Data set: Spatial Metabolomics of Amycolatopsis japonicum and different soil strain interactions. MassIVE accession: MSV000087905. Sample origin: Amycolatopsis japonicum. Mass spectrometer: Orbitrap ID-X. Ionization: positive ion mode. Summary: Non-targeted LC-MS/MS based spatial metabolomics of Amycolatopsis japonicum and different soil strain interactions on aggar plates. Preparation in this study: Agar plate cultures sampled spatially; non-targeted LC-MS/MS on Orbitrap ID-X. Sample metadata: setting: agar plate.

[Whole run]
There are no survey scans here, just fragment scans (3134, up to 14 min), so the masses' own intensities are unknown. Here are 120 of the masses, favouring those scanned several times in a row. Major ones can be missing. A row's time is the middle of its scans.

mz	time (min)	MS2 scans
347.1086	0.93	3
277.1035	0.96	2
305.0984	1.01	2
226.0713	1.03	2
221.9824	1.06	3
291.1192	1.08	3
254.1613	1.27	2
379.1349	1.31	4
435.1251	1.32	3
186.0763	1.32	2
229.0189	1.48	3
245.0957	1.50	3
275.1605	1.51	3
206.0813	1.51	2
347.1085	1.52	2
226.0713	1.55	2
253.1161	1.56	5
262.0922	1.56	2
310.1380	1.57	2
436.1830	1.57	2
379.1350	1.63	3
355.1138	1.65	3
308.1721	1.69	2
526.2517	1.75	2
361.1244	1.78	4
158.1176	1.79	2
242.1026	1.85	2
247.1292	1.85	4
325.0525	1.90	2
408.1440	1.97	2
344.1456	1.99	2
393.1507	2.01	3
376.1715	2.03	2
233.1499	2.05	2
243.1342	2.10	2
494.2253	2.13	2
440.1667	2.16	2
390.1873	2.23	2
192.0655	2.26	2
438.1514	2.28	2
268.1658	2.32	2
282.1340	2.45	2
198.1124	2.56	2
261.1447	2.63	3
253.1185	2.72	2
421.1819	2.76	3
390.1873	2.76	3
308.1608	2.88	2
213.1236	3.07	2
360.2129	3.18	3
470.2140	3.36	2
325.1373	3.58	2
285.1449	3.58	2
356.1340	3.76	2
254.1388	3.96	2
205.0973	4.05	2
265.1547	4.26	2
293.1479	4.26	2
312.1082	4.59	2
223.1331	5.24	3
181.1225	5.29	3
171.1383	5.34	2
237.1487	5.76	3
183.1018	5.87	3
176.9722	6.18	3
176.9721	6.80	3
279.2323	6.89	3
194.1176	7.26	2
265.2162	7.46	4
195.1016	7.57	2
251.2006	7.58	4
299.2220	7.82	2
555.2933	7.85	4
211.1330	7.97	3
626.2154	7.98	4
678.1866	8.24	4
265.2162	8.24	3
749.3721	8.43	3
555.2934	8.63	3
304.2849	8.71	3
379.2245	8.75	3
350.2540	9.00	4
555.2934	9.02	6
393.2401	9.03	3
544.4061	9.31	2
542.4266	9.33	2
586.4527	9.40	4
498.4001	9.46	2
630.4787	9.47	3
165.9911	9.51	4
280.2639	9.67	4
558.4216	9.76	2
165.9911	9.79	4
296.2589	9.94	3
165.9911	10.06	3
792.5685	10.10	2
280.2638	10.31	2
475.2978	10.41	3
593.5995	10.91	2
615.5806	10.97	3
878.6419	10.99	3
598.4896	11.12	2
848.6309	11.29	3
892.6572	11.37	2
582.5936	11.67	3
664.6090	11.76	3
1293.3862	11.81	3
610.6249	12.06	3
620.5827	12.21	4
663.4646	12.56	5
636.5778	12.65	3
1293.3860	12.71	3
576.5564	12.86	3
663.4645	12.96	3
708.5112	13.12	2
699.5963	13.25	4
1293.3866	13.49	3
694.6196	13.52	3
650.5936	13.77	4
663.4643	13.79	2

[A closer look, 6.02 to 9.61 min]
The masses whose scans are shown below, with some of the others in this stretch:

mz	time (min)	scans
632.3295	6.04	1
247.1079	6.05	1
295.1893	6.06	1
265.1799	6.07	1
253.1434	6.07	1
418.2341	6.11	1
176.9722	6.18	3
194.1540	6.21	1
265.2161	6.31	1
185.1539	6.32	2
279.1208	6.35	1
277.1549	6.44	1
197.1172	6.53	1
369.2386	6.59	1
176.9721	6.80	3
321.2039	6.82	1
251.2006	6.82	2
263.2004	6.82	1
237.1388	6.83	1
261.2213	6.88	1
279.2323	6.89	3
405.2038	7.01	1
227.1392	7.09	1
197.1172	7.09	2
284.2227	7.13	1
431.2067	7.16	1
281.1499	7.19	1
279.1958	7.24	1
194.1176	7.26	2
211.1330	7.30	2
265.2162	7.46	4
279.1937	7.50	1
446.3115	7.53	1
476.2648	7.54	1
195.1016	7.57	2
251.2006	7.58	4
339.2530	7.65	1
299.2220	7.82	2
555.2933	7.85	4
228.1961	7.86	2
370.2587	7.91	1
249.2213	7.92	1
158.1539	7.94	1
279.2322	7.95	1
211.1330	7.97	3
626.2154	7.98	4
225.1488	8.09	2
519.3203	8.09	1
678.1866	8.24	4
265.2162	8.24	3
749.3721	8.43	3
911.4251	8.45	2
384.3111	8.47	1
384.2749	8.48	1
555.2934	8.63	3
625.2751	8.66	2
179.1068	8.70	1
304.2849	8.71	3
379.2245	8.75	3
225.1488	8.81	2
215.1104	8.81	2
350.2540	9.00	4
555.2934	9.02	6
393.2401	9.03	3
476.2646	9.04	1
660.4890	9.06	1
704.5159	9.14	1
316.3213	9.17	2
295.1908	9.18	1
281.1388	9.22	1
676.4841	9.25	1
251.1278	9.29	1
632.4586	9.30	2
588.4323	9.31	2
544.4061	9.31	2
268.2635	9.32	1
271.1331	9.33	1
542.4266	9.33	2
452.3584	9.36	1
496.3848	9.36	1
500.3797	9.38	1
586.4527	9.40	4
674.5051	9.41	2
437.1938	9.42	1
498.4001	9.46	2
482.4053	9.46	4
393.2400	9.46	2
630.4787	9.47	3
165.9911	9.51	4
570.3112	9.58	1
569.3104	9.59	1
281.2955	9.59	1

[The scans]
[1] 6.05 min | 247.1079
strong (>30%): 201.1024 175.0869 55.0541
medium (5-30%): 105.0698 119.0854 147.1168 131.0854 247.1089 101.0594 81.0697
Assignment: Likely formula C13H14N2O3 ([M+H]+, ion C13H15N2O3+). Estimated probability 0.86.
Fragment ions:
  247.1089: C13H15N2O3+ (precursor)
  201.1024: C12H13N2O+ loss of CH2O2
  175.0869: C10H11N2O+ loss of C3H4O2
  147.1168: C11H15+ loss of C2N2O3
  131.0854: C10H11+ loss of C3H4N2O3
  119.0854: C9H11+ loss of C4H4N2O3
  105.0698: C8H9+ loss of C5H6N2O3
  101.0594: C5H9O2+ loss of C8H6N2O
  81.0697: C6H9+ loss of C7H6N2O3
  55.0541: C4H7+ loss of C9H8N2O3

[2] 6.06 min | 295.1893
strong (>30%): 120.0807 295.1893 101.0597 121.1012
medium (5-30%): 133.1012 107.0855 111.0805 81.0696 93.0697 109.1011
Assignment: By mass alone: 133.1012 C10H13+, 121.1012 C9H13+, 120.0807 C8H10N+, 111.0805 C7H11O+, 109.1011 C8H13+, 107.0855 C8H11+, 101.0597 C5H9O2+, 93.0697 C7H9+, 81.0696 C6H9+.

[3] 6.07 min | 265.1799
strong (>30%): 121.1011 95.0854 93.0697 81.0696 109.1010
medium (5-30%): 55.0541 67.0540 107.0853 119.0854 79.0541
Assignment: The ion is C16H25O3+. Estimated probability 1.00.
Fragment ions:
  121.1011: C9H13+ loss of C7H12O3
  119.0854: C9H11+ loss of C7H14O3
  109.1010: C8H13+ loss of C8H12O3
  107.0853: C8H11+ loss of C8H14O3
  95.0854: C7H11+ loss of C9H14O3
  93.0697: C7H9+ loss of C9H16O3
  81.0696: C6H9+ loss of C10H16O3
  79.0541: C6H7+ loss of C10H18O3
  67.0540: C5H7+ loss of C11H18O3
  55.0541: C4H7+

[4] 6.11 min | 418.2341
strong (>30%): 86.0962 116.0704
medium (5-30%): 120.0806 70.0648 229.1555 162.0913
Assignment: Likely formula C22H31N3O5 ([M+H]+, ion C22H32N3O5+). Estimated probability 0.95.
Candidates for C22H31N3O5 [M+H]+, with the chance of each:
  CC(=O)NC(Cc1ccccc1)C(=O)NC(CC(C)C)C(=O)N1CCCC1C(=O)O (in silico), p=10%
  something else, p=90%
Fragment ions:
  229.1555: C11H21N2O3+ loss of C11H11NO2
  162.0913: C10H12NO+
  120.0806: C8H10N+
  116.0704: C5H10NO2+
  86.0962: C5H12N+
  70.0648: C4H8N+

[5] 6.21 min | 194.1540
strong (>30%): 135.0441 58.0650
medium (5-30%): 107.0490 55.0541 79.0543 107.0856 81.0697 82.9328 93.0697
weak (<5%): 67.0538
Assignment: Tentative composition C12H20NO+.

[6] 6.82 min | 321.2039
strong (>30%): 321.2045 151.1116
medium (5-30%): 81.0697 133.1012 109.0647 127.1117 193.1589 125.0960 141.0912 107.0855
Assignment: Candidate ion formulas, none certain: C17H30NaO4+ 0.20. By mass alone: 151.1116 C10H15O+, 141.0912 C8H13O2+, 127.1117 C8H15O+, 125.0960 C8H13O+, 109.0647 C7H9O+, 107.0855 C8H11+, 81.0697 C6H9+.

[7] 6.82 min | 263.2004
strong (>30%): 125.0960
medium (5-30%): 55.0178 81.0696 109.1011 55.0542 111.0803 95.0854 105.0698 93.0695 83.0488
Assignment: Likely formula C17H26O2 ([M+H]+, ion C17H27O2+). Estimated probability 0.75.
Fragment ions:
  125.0960: C8H13O+ loss of C9H14O
  111.0803: C7H11O+ loss of C10H16O
  109.1011: C8H13+ loss of C9H14O2
  105.0698: C8H9+ loss of C9H18O2
  95.0854: C7H11+ loss of C10H16O2
  93.0695: C7H9+ loss of C10H18O2
  83.0488: C5H7O+ loss of C12H20O
  81.0696: C6H9+ loss of C11H18O2
  55.0542: C4H7+
  55.0178: C3H3O+

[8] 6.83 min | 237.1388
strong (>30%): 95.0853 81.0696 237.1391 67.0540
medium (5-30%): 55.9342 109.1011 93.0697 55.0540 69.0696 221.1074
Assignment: Tentative composition C16H17N2+. Estimated probability 0.90.
Fragment ions:
  237.1391: C16H17N2+ (precursor)
  221.1074: C15H13N2+ loss of CH4
  109.1011: C8H13+ loss of C8H4N2
  95.0853: C7H11+ loss of C9H6N2
  93.0697: C7H9+ loss of C9H8N2
  81.0696: C6H9+ loss of C10H8N2
  69.0696: C5H9+ loss of C11H8N2
  67.0540: C5H7+ loss of C11H10N2
  55.0540: C4H7+ loss of C12H10N2

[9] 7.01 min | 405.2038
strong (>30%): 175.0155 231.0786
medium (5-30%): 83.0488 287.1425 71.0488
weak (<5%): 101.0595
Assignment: Candidate ion formulas, none certain: C24H30NaO4+ 0.22. By mass alone: 83.0488 C5H7O+, 71.0488 C4H7O+.

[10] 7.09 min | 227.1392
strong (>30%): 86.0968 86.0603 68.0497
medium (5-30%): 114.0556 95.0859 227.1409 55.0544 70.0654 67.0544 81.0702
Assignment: Tentatively cyclo(L-Leu-L-4-Hyp), CC(C)CC1NC(=O)C2CC(O)CN2C1=O or a related isomer (C11H18N2O3, [M+H]+). Estimated probability 0.70. Class: Carboxylic acids and derivatives.
Candidates for C11H18N2O3 [M+H]+, with the chance of each:
  cyclo(L-Leu-L-4-Hyp), CC(C)CC1NC(=O)C2CC(O)CN2C1=O, p=42%
  CC(C)CC1NC(=O)C2C(O)CCN2C1=O, p=26%
  CCC(C)C1NC(=O)C2C(O)CCN2C1=O, p=5%
  CCC(C)C1NC(=O)C2CCC(O)N2C1=O, p=4%
  CC(C)CC1N=C(O)C2CCC(O)N2C1=O, p=3%
  something else, p=20%
Fragment ions:
  227.1409: C11H19N2O3+ (precursor)
  114.0556: C5H8NO2+ loss of C6H11NO
  95.0859: C7H11+ loss of C4H8N2O3
  86.0968: C5H12N+ loss of C6H7NO3
  86.0603: C4H8NO+ loss of C7H11NO2
  81.0702: C6H9+ loss of C5H10N2O3
  70.0654: C4H8N+ loss of C7H11NO3
  68.0497: C4H6N+ loss of C7H13NO3
  67.0544: C5H7+ loss of C6H12N2O3
  55.0544: C4H7+ loss of C7H12N2O3

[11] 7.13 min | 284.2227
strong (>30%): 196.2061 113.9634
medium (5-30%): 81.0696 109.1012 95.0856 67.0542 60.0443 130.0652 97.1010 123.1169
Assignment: Likely formula C16H29NO3 ([M+H]+, ion C16H30NO3+). Estimated probability 0.83. Class: Carboxylic acids and derivatives.
Candidates for C16H29NO3 [M+H]+, with the chance of each:
  CCCCC=CCCCCCCC(NC(C)=O)C(=O)O (in silico), p=14%
  something else, p=86%
Fragment ions:
  196.2061: C13H26N+ loss of C3H4O3
  130.0652: C9H8N+
  123.1169: C9H15+ loss of C7H15NO3
  109.1012: C8H13+ loss of C8H17NO3
  97.1010: C7H13+ loss of C9H17NO3
  95.0856: C7H11+ loss of C9H19NO3
  81.0696: C6H9+
  67.0542: C5H7+
  60.0443: C2H6NO+

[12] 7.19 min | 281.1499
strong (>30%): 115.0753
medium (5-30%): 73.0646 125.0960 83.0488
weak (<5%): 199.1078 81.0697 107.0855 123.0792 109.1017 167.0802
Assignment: Tentative composition C14H21N2O4+. Estimated probability 0.80.
Candidates for C14H20N2O4 [M+H]+, with the chance of each:
  COC1(c2noc(C3CCCCC3=O)n2)CCOCC1, p=10%
  something else, p=90%
Fragment ions:
  199.1078: C9H15N2O3+ loss of C5H6O
  125.0960: C8H13O+ loss of C6H8N2O3
  115.0753: C6H11O2+ loss of C8H10N2O2
  83.0488: C5H7O+ loss of C9H14N2O3
  81.0697: C6H9+
  73.0646: C4H9O+

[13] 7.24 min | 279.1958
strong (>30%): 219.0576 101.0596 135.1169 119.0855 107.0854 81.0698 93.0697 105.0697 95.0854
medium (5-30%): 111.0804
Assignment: The ion is C17H27O3+. Estimated probability 0.99.
Fragment ions:
  135.1169: C10H15+ loss of C7H12O3
  119.0855: C9H11+ loss of C8H16O3
  111.0804: C7H11O+ loss of C10H16O2
  107.0854: C8H11+ loss of C9H16O3
  105.0697: C8H9+ loss of C9H18O3
  101.0596: C5H9O2+ loss of C12H18O
  95.0854: C7H11+ loss of C10H16O3
  93.0697: C7H9+ loss of C10H18O3
  81.0698: C6H9+ loss of C11H18O3

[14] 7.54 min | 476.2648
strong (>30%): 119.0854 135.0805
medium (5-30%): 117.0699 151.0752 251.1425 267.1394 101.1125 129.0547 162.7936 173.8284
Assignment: Candidate ion formulas, none certain: C26H38NO7+ 0.80. Under C26H38NO7+: fragment formulas: 251.1425 C18H19O+, 151.0752 C9H11O2+, 135.0805 C9H11O+, 129.0547 C6H9O3+, 119.0854 C9H11+, 117.0699 C9H9+.

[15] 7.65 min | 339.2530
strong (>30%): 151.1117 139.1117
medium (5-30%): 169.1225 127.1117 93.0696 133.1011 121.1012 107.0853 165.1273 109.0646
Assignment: The ion is C20H35O4+. Estimated probability 1.00.
Fragment ions:
  169.1225: C10H17O2+ loss of C10H18O2
  165.1273: C11H17O+ loss of C9H18O3
  151.1117: C10H15O+ loss of C10H20O3
  139.1117: C9H15O+
  133.1011: C10H13+
  127.1117: C8H15O+
  121.1012: C9H13+
  109.0646: C7H9O+
  107.0853: C8H11+
  93.0696: C7H9+

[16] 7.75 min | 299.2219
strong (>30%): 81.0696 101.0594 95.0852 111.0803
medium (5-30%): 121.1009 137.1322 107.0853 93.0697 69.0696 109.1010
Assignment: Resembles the [M+H-H2O]+ spectrum of FA 17:2;O (m/z 265.2162); the precursor differs by +H2O2. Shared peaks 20, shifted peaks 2. That gives C17H31O4+. The link is tentative.
Fragment ions:
  137.1322: C10H17+ loss of C7H14O4
  121.1009: C9H13+ loss of C8H18O4
  109.1010: C8H13+ loss of C9H18O4
  107.0853: C8H11+ loss of C9H20O4
  101.0594: C5H9O2+ loss of C12H22O2
  95.0852: C7H11+
  93.0697: C7H9+
  81.0696: C6H9+
  69.0696: C5H9+

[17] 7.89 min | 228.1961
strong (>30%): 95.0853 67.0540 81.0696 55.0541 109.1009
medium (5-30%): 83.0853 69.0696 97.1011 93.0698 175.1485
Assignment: The ion is C13H26NO2+. Estimated probability 1.00.
Fragment ions:
  175.1485: C13H19+ loss of 2 H2O + NH3
  109.1009: C8H13+ loss of C5H13NO2
  97.1011: C7H13+ loss of C6H13NO2
  95.0853: C7H11+ loss of C6H15NO2
  93.0698: C7H9+
  83.0853: C6H11+ loss of C7H15NO2
  81.0696: C6H9+ loss of C7H17NO2
  69.0696: C5H9+ loss of C8H17NO2
  67.0540: C5H7+ loss of C8H19NO2
  55.0541: C4H7+ loss of C9H19NO2

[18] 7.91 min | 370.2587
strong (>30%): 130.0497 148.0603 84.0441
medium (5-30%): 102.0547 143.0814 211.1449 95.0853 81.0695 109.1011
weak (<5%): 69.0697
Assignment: Likely formula C20H35NO5 ([M+H]+, ion C20H36NO5+). Estimated probability 0.95. Class: Carboxylic acids and derivatives.
Fragment ions:
  148.0603: C5H10NO4+
  130.0497: C5H8NO3+
  109.1011: C8H13+
  102.0547: C4H8NO2+
  95.0853: C7H11+
  84.0441: C4H6NO+
  81.0695: C6H9+
  69.0697: C5H9+

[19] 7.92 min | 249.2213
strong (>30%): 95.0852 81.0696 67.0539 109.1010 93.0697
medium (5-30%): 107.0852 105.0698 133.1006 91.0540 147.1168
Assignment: The ion is C17H29O+. Estimated probability 1.00.
Fragment ions:
  147.1168: C11H15+ loss of C6H14O
  133.1006: C10H13+ loss of C7H16O
  109.1010: C8H13+ loss of C9H16O
  107.0852: C8H11+ loss of C9H18O
  105.0698: C8H9+ loss of C9H20O
  95.0852: C7H11+ loss of C10H18O
  93.0697: C7H9+ loss of C10H20O
  91.0540: C7H7+ loss of C10H22O
  81.0696: C6H9+ loss of C11H20O
  67.0539: C5H7+ loss of C12H22O

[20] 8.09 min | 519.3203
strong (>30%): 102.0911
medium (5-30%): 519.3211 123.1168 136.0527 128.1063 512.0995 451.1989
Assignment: Candidate ion formulas, none certain: C25H48N2O7P+ 0.14. By mass alone: 123.1168 C9H15+, 102.0911 C5H12NO+.

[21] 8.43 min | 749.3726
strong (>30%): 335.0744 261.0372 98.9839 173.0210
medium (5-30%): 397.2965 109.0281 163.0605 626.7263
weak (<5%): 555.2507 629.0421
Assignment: [M+H]+ of C32H61O17P; probably LPIM1(17:0/0:0), CCCCCCCCCCCCCCCCC(=O)OCC(O)COP(=O)(O)OC1C(O)C(O)C(O)C(O)C1OC1OC(CO)C(O)C(O)C1O or a near isomer. Estimated probability 0.73.
Fragment ions:
  335.0744: C9H20O11P+
  261.0372: C6H14O9P+
  173.0210: C3H10O6P+
  163.0605: C6H11O5+
  109.0281: C6H5O2+
  98.9839: H4O4P+

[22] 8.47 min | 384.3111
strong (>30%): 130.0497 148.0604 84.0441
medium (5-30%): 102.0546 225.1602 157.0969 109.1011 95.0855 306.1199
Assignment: The ion is C22H42NO4+. Estimated probability 0.98. Class: Carboxylic acids and derivatives.
Fragment ions:
  148.0604: C5H10NO4+
  130.0497: C5H8NO3+
  109.1011: C8H13+
  102.0546: C4H8NO2+
  95.0855: C7H11+
  84.0441: C4H6NO+

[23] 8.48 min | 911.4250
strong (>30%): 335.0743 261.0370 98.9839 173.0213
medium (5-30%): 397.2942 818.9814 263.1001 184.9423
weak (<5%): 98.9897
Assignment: Tentative composition C38H72O22P+. Estimated probability 0.68.
Candidates for C38H71O22P [M+H]+, with the chance of each:
  LPIM2(17:0/0:0), CCCCCCCCCCCCCCCCC(=O)OCC(O)COP(=O)(O)OC1C(OC2OC(CO)C(O)C(O)C2O)C(O)C(O)C(O)C1OC1OC(CO)C(O)C(O)C1O, p=44%
  something else, p=56%
Fragment ions:
  397.2942: C23H41O5+
  335.0743: C9H20O11P+
  261.0370: C6H14O9P+
  173.0213: C3H10O6P+
  98.9839: H4O4P+

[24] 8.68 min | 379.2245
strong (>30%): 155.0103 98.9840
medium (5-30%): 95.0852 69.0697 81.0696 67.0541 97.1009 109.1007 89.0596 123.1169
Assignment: Candidate ion formulas, none certain: C18H36O6P+ 0.64; C23H32NaO3+ 0.11. The first would be C18H35O6P as [M+H]+. Under C18H36O6P+: assigned ions: 155.0103 C3H8O5P+, 123.1169 C9H15+, 109.1007 C8H13+, 98.9840 H4O4P+, 97.1009 C7H13+, 95.0852 C7H11+, 89.0596 C4H9O2+, 81.0696 C6H9+, 69.0697 C5H9+, 67.0541 C5H7+.

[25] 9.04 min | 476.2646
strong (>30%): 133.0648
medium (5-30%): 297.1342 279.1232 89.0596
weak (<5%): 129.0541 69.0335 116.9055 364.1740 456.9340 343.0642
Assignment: Tentative composition C26H38NO7+. Estimated probability 0.52.
Fragment ions:
  297.1342: C15H21O6+ loss of C11H17NO
  279.1232: C15H19O5+ loss of C11H19NO2
  133.0648: C9H9O+

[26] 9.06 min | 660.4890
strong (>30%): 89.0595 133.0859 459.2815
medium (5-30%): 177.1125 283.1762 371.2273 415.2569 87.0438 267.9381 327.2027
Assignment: Likely formula C32H66O12 ([M+NH4]+, ion C32H70NO12+). Estimated probability 0.85. Class: Organooxygen compounds.
Fragment ions:
  459.2815: C20H43O11+
  371.2273: C16H35O9+
  177.1125: C8H17O4+
  133.0859: C6H13O3+
  89.0595: C4H9O2+
  87.0438: C4H7O2+

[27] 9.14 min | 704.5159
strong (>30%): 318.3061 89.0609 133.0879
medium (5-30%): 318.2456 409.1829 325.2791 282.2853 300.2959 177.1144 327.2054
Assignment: Tentative composition C34H74NO13+. The call may need more than this one scan.

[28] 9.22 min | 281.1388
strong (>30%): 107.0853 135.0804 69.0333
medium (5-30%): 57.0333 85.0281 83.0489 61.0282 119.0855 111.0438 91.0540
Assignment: The ion is C15H21O5+. Estimated probability 1.00.
Candidates for C15H22O6 [M+H-H2O]+, with the chance of each:
  Cc1ccc(C2OC(CO)C(O)C(C(O)CO)O2)cc1C, p=27%
  Cc1ccc(C2OCC(O)C(C(O)C(O)CO)O2)cc1C, p=9%
  Cc1ccc(C2OCC(O)C(C(O)C(O)CO)O2)c(C)c1, p=7%
  something else, p=57%
Fragment ions:
  135.0804: C9H11O+ loss of C6H10O4
  119.0855: C9H11+ loss of C6H10O5
  111.0438: C6H7O2+ loss of C9H14O3
  107.0853: C8H11+ loss of C7H10O5
  91.0540: C7H7+ loss of C8H14O5
  85.0281: C4H5O2+ loss of C11H16O3
  83.0489: C5H7O+ loss of C10H14O4
  69.0333: C4H5O+
  61.0282: C2H5O2+
  57.0333: C3H5O+

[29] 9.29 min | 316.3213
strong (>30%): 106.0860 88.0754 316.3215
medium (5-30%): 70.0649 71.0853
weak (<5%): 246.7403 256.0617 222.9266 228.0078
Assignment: The ion is C19H42NO2+. Estimated probability 1.00.
Fragment ions:
  316.3215: C19H42NO2+ (precursor)
  71.0853: C5H11+

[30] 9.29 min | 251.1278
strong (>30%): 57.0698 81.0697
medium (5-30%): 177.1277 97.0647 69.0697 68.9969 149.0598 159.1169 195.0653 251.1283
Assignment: Likely formula C14H18O4 ([M+H]+, ion C14H19O4+). Estimated probability 0.99.
Candidates for C14H18O4 [M+H]+, with the chance of each:
  3,6-ditert-butylfuro[3,2-b]furan-2,5-dione, CC(C)(C)C1=C2OC(=O)C(C(C)(C)C)=C2OC1=O, p=10%
  1,4-ditert-butylfuro[3,4-c]furan-3,6-dione, CC(C)(C)C1=C2C(=O)OC(C(C)(C)C)=C2C(=O)O1, p=7%
  C=CC1(C)COC(=O)C12OC(C(C)CC)=CC2=O, p=6%
  something else, p=77%
Fragment ions:
  251.1283: C14H19O4+ (precursor)
  195.0653: C10H11O4+ loss of C4H8
  177.1277: C12H17O+ loss of C2H2O3
  159.1169: C12H15+ loss of C2H4O4
  149.0598: C9H9O2+ loss of C5H10O2
  97.0647: C6H9O+ loss of C8H10O3
  81.0697: C6H9+ loss of C8H10O4
  69.0697: C5H9+ loss of C9H10O4
  68.9969: C3HO2+ loss of C11H18O2
  57.0698: C4H9+ loss of C10H10O4

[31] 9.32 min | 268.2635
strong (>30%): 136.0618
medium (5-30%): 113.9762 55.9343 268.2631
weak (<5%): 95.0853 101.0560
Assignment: Tentative composition C17H34NO+. Another ion of the same compound would help confirm this. Much of the strong signal is not assigned to this ion.

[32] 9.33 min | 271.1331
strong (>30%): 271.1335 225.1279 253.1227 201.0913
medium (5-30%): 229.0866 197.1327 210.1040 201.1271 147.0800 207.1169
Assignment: The ion is C17H19O3+. Estimated probability 0.99.
Fragment ions:
  271.1335: C17H19O3+ (precursor)
  253.1227: C17H17O2+ loss of H2O
  229.0866: C14H13O3+ loss of C3H6
  225.1279: C16H17O+ loss of CH2O2
  210.1040: C15H14O+•
  207.1169: C16H15+ loss of CH2O2 + H2O
  201.1271: C14H17O+ loss of C3H2O2
  201.0913: C13H13O2+ loss of C4H6O
  197.1327: C15H17+ loss of C2H2O3
  147.0800: C10H11O+ loss of C7H8O2

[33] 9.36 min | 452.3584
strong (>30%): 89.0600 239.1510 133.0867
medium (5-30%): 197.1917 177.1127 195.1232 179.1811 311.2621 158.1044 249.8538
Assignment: The ion is C23H50NO7+. This scan alone may not settle the call. Estimated probability 0.92.
Fragment ions:
  239.1510: C13H21NO3+•
  195.1232: C8H19O5+
  177.1127: C8H17O4+
  133.0867: C6H13O3+
  89.0600: C4H9O2+

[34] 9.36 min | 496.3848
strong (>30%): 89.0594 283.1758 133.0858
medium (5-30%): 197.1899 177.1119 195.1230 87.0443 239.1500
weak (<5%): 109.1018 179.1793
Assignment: Likely formula C25H50O8 ([M+NH4]+, ion C25H54NO8+). Estimated probability 0.93.
Fragment ions:
  283.1758: C12H27O7+
  197.1899: C13H25O+
  195.1230: C8H19O5+
  177.1119: C8H17O4+
  133.0858: C6H13O3+
  89.0594: C4H9O2+
  87.0443: C4H7O2+

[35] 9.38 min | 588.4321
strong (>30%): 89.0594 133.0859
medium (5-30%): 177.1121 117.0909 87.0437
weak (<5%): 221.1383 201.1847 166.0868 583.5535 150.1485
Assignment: Likely formula C28H58O11 ([M+NH4]+, ion C28H62NO11+). Estimated probability 0.96. Class: Organooxygen compounds.
Candidates for C28H58O11 [M+NH4]+, with the chance of each:
  CCCCCCCCOCCOCCOCCOCCOCCOCCOCCOCCOCCOCCO, p=35%
  CCCCC(CC)COCCOCCOCCOCCOCCOCCOCCOCCOCCOCCO, p=7%
  something else, p=58%
Fragment ions:
  221.1383: C10H21O5+
  201.1847: C12H25O2+
  177.1121: C8H17O4+
  133.0859: C6H13O3+
  117.0909: C6H13O2+
  89.0594: C4H9O2+
  87.0437: C4H7O2+

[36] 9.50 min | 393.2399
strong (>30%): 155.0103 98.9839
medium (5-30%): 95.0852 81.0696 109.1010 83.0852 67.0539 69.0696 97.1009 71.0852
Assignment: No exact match. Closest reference: LPA 18:1 ([M+H]+ 437.2663), shifted by -44.0262 (-C2H4O). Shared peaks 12, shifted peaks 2. That gives C19H37O6P ([M+H]+). The formula is firmer than the structure.
Fragment ions:
  155.0103: C3H8O5P+
  109.1010: C8H13+
  98.9839: H4O4P+
  97.1009: C7H13+
  95.0852: C7H11+
  83.0852: C6H11+
  81.0696: C6H9+
  67.0539: C5H7+

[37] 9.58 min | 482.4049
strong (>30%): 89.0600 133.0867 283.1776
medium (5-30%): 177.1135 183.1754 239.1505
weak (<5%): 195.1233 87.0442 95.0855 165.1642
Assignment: Likely formula C25H52O7 ([M+NH4]+, ion C25H56NO7+). Estimated probability 0.92. Class: Organooxygen compounds.
Candidates for C25H52O7 [M+NH4]+, with the chance of each:
  CCCCCCCCCCCCCOCCOCCOCCOCCOCCOCCO, p=28%
  CCCCCCCCCCCC(C)OCCOCCOCCOCCOCCOCCO (in silico), p=6%
  something else, p=66%
Fragment ions:
  195.1233: C8H19O5+

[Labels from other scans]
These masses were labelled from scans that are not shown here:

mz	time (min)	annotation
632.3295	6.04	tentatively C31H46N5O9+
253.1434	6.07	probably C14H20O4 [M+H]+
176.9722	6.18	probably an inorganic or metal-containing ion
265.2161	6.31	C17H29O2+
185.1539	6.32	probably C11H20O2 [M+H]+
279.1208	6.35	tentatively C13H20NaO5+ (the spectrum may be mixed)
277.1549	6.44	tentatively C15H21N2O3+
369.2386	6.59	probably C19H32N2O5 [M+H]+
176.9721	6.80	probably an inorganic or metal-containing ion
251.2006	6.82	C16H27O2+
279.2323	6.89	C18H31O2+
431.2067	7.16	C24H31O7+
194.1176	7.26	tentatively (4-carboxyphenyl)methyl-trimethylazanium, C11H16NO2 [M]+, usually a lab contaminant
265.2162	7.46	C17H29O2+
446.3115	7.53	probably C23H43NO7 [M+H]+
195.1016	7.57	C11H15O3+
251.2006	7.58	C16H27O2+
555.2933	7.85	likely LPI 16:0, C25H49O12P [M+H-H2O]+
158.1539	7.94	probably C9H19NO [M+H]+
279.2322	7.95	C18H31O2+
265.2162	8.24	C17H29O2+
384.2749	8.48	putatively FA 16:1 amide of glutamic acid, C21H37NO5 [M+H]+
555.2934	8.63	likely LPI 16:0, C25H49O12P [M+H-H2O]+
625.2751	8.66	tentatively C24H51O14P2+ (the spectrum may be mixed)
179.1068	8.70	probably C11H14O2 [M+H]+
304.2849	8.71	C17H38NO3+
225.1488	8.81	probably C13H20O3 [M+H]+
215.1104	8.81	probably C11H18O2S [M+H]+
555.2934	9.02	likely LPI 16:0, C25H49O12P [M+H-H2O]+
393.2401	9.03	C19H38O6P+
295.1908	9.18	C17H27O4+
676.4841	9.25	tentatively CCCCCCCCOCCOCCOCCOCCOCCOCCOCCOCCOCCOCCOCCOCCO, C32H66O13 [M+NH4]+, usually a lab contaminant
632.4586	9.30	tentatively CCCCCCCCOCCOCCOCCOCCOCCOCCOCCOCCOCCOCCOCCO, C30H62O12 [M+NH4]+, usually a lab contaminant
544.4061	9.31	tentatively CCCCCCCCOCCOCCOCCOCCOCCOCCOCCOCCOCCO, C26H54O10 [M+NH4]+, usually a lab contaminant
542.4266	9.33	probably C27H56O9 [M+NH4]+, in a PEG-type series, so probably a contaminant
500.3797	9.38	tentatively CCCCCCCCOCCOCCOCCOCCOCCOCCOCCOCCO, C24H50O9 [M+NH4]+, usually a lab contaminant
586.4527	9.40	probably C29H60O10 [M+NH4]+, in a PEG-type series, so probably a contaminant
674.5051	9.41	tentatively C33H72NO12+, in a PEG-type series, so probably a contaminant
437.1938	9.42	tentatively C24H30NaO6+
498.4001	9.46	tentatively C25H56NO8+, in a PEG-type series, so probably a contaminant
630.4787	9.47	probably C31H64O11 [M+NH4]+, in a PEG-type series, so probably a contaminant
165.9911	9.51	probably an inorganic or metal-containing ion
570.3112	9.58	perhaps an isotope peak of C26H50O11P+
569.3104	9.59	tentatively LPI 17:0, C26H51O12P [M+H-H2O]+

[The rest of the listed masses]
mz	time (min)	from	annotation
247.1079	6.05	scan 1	probably C13H14N2O3 [M+H]+
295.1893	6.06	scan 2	no label
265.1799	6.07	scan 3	C16H25O3+
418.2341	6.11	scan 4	probably C22H31N3O5 [M+H]+
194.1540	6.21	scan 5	tentatively C12H20NO+
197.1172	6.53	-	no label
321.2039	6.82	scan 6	no label
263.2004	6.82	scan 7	probably C17H26O2 [M+H]+
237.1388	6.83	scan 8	tentatively C16H17N2+
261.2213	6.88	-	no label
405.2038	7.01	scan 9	no label
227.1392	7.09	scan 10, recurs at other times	tentatively cyclo(L-Leu-L-4-Hyp) or an isomer, C11H18N2O3 [M+H]+ (perhaps background, or a peak's tail)
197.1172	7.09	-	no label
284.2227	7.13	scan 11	probably C16H29NO3 [M+H]+
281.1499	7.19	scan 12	tentatively C14H21N2O4+
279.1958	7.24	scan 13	C17H27O3+
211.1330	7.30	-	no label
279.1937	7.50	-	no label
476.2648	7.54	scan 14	no label
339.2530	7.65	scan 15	C20H35O4+
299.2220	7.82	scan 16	C17H31O4+
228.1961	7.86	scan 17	C13H26NO2+
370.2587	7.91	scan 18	probably C20H35NO5 [M+H]+
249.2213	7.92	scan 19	C17H29O+
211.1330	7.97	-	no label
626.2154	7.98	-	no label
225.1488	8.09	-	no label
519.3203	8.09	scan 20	no label
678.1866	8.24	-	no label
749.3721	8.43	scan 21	likely LPIM1(17:0/0:0) or an isomer, C32H61O17P [M+H]+
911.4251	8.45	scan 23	tentatively C38H72O22P+
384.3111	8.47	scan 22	C22H42NO4+
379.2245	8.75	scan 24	no label
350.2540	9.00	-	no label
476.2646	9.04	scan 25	tentatively C26H38NO7+
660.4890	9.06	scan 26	probably C32H66O12 [M+NH4]+
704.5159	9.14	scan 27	tentatively C34H74NO13+
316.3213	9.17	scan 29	C19H42NO2+
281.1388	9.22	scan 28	C15H21O5+
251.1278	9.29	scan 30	probably C14H18O4 [M+H]+
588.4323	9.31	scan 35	probably C28H58O11 [M+NH4]+, in a PEG-type series, so probably a contaminant
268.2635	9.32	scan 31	tentatively C17H34NO+ (the spectrum may be mixed)
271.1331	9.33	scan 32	C17H19O3+
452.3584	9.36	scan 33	probably C23H50NO7+
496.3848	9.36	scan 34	probably C25H50O8 [M+NH4]+
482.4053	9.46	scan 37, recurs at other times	probably C25H52O7 [M+NH4]+ (perhaps background, or a peak's tail)
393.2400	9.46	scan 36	probably C19H37O6P [M+H]+
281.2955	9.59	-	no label